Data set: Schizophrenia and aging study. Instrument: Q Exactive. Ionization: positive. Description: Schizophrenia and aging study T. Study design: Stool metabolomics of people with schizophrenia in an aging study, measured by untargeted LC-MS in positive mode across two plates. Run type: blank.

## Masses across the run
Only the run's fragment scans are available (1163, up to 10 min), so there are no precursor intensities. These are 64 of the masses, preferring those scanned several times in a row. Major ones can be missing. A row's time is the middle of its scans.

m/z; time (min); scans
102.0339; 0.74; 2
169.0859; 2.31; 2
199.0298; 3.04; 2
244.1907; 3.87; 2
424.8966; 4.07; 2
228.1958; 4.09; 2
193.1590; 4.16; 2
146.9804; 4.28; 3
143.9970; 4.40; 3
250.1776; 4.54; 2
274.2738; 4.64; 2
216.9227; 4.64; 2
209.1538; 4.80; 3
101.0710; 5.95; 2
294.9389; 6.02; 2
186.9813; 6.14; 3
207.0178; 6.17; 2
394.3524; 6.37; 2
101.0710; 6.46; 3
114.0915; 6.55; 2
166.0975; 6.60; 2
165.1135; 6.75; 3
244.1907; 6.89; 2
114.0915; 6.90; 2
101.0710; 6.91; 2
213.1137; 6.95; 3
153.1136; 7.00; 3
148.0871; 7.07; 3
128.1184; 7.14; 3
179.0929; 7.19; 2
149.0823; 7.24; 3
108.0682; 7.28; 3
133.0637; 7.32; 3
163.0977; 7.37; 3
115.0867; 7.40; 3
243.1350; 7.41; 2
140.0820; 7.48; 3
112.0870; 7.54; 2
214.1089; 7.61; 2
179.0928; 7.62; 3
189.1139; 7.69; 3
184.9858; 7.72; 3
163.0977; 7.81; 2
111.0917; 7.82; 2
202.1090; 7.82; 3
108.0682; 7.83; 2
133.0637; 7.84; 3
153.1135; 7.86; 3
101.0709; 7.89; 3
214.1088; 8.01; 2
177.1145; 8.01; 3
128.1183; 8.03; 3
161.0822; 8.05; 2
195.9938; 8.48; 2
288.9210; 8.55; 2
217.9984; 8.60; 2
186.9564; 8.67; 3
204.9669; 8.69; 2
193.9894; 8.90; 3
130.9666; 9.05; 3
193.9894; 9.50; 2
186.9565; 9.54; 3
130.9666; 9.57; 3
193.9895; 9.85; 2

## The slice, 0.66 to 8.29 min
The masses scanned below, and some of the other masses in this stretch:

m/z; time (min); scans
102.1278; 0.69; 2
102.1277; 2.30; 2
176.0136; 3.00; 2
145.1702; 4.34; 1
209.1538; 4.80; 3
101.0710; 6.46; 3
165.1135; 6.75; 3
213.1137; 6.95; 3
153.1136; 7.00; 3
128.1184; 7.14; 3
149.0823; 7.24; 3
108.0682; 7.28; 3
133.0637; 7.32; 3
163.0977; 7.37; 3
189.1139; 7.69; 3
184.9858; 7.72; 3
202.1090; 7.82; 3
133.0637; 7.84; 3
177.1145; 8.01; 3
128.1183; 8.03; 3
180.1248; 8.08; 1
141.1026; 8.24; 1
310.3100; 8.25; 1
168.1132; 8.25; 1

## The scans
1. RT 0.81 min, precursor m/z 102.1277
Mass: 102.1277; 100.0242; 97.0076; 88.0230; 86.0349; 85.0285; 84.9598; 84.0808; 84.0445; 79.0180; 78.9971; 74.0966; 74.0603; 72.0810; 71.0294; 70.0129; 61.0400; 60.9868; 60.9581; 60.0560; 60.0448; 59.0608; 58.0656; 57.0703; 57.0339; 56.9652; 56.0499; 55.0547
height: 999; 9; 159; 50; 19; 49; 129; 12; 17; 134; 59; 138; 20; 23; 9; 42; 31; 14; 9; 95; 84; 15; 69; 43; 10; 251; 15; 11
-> Ion C6H16N+, likely [M+H]+ of C6H15N; structure open.

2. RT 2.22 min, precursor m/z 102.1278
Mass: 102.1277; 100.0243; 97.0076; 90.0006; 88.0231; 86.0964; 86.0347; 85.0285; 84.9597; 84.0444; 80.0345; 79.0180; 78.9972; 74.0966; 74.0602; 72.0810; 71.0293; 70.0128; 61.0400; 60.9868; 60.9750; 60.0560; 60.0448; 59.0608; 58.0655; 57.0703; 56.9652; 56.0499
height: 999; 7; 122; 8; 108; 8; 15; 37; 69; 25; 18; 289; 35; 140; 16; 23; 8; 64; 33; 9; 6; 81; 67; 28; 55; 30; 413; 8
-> Ion C6H16N+, likely [M+H]+ of C6H15N; structure open.

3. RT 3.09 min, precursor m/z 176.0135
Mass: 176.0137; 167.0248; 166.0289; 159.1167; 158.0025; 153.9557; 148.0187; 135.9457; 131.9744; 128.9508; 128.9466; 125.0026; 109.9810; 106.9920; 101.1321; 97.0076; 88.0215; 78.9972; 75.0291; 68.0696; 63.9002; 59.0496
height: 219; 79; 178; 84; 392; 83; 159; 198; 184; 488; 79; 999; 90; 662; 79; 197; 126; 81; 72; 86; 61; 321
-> Neutral losses: H2O to 158.0025, CO to 148.0187. No confident formula. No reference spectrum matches.

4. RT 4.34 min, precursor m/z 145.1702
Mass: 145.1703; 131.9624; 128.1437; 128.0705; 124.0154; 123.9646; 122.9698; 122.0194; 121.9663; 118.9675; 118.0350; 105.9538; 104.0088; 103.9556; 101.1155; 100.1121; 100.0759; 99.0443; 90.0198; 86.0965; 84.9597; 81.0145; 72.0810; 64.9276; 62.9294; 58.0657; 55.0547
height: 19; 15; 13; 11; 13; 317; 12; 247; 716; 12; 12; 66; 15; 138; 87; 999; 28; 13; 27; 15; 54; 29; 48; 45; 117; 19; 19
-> Ion C8H21N2+, likely [M+H]+ of C8H20N2; structure open. Some main peaks are unassigned, so the spectrum may be mixed.

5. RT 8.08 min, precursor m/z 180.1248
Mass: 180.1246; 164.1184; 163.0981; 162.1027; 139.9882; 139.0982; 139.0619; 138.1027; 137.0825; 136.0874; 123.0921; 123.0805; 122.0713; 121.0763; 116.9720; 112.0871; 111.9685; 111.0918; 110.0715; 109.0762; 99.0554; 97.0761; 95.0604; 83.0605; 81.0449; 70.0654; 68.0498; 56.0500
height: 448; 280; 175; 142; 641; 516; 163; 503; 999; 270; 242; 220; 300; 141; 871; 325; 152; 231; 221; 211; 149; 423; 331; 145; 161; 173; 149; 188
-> Best ion formula, uncertain: C8H14N5+.
Assigned peaks: 180.1246: C8H14N5+ precursor; 163.0981: C8H11N4+ loss of NH3; 139.0982: C6H11N4+ loss of C2H3N; 138.1027: C7H12N3+ loss of CH2N2; 137.0825: C6H9N4+ loss of C2H5N; 136.0874: C7H10N3+ loss of CH4N2; 123.0921: C7H11N2+ loss of CH3N3; 122.0713: C6H8N3+ loss of C2H6N2; 121.0763: C7H9N2+ loss of CH5N3; 112.0871: C5H10N3+ loss of C3H4N2; 111.0918: C6H11N2+ loss of C2H3N3; 110.0715: C5H8N3+ loss of C3H6N2; 109.0762: C6H9N2+ loss of C2H5N3; 97.0761: C5H9N2+ loss of C3H5N3; 95.0604: C5H7N2+ loss of C3H7N3; 83.0605: C4H7N2+ loss of C4H7N3; 81.0449: C4H5N2+ loss of C4H9N3; 70.0654: C4H8N+ loss of C4H6N4; 68.0498: C4H6N+ loss of C4H8N4; 56.0500: C3H6N+ loss of C5H8N4

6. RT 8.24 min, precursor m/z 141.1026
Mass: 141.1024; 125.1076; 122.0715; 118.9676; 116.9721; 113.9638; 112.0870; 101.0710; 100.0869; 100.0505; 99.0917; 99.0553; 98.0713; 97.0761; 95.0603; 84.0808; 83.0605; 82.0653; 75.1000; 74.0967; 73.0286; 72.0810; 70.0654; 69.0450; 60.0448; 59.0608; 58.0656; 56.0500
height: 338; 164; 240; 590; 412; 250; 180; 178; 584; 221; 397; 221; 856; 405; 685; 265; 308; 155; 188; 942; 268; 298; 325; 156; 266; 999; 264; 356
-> Best ion formula, uncertain: C7H13N2O+. This scan alone may not settle the call.
Assigned peaks: 141.1024: C7H13N2O+ precursor; 101.0710: C4H9N2O+ loss of C3H4; 99.0917: C5H11N2+ loss of C2H2O; 99.0553: C4H7N2O+ loss of C3H6; 97.0761: C5H9N2+ loss of C2H4O; 95.0603: C5H7N2+ loss of C2H6O; 84.0808: C5H10N+ loss of C2H3NO; 83.0605: C4H7N2+ loss of C3H6O; 82.0653: C5H8N+ loss of C2H5NO; 74.0967: C4H12N+ loss of C3HNO; 72.0810: C4H10N+ loss of C3H3NO; 70.0654: C4H8N+ loss of C3H5NO; 69.0450: C3H5N2+ loss of C4H8O; 60.0448: C2H6NO+ loss of C5H7N; 59.0608: C2H7N2+ loss of C5H6O; 58.0656: C3H8N+ loss of C4H5NO; 56.0500: C3H6N+ loss of C4H7NO

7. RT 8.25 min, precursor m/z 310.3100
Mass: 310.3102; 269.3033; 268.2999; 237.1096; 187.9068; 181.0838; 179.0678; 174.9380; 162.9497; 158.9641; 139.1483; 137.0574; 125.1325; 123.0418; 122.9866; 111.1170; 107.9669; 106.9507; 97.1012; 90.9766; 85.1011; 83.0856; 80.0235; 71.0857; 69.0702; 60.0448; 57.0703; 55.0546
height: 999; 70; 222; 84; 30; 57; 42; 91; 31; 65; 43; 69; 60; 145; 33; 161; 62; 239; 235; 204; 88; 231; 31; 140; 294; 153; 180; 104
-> Ion C20H40NO+, likely [M+H]+ of C20H39NO; structure open.
Possible structures for C20H39NO [M+H]+ (probability): 0.33 N-[(Z)-octadec-9-enyl]acetamide, CCCCCCCCC=CCCCCCCCCNC(C)=O; 0.67 not listed
Assigned peaks: 310.3102: C20H40NO+ precursor; 268.2999: C18H38N+ loss of C2H2O; 139.1483: C10H19+ loss of C10H21NO; 125.1325: C9H17+ loss of C11H23NO; 111.1170: C8H15+ loss of C12H25NO; 97.1012: C7H13+; 85.1011: C6H13+; 83.0856: C6H11+; 71.0857: C5H11+; 69.0702: C5H9+; 60.0448: C2H6NO+; 57.0703: C4H9+; 55.0546: C4H7+

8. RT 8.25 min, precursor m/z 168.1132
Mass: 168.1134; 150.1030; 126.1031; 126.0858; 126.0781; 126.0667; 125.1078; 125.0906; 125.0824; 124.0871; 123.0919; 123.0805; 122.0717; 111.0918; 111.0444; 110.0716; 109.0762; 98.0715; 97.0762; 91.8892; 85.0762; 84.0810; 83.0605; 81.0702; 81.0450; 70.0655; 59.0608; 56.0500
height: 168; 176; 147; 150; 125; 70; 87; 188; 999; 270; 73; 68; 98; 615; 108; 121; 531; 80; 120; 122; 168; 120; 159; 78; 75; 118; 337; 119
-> The ion is C8H14N3O+.
Assigned peaks: 168.1134: C8H14N3O+ precursor; 150.1030: C8H12N3+ loss of H2O; 126.1031: C6H12N3+ loss of C2H2O; 126.0667: C5H8N3O+ loss of C3H6; 125.1078: C7H13N2+ loss of HNCO; 124.0871: C6H10N3+ loss of C2H4O; 123.0919: C7H11N2+ loss of CH3NO; 122.0717: C6H8N3+ loss of C2H6O; 111.0918: C6H11N2+ loss of C2H3NO; 110.0716: C5H8N3+ loss of C3H6O; 109.0762: C6H9N2+ loss of C2H5NO; 98.0715: C4H8N3+ loss of C4H6O; 97.0762: C5H9N2+ loss of C3H5NO; 85.0762: C4H9N2+ loss of C4H5NO; 84.0810: C5H10N+ loss of C3H4N2O; 83.0605: C4H7N2+ loss of C4H7NO; 81.0702: C6H9+ loss of C2H5N3O; 81.0450: C4H5N2+ loss of C4H9NO; 70.0655: C4H8N+ loss of C4H6N2O; 59.0608: C2H7N2+ loss of C6H7NO; 56.0500: C3H6N+ loss of C5H8N2O

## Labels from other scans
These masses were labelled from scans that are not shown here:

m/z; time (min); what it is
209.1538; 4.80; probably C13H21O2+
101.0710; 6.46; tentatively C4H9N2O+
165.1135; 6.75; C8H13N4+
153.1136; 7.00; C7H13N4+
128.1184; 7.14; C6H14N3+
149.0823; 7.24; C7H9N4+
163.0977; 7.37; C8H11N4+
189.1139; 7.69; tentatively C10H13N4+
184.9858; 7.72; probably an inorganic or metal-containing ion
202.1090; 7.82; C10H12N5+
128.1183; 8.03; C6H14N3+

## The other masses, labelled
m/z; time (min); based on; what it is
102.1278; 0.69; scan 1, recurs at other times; probably C6H15N [M+H]+ (perhaps background, or a peak's tail)
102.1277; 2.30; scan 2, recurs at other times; probably C6H15N [M+H]+ (perhaps background, or a peak's tail)
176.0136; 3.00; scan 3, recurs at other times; no label (perhaps background, or a peak's tail)
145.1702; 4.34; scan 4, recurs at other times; probably C8H20N2 [M+H]+ (the spectrum may be mixed) (perhaps background, or a peak's tail)
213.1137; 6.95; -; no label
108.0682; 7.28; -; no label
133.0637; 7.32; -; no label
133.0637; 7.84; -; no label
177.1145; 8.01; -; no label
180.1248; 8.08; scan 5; tentatively C8H14N5+
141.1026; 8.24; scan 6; tentatively C7H13N2O+
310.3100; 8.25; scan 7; probably C20H39NO [M+H]+
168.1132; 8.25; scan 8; C8H14N3O+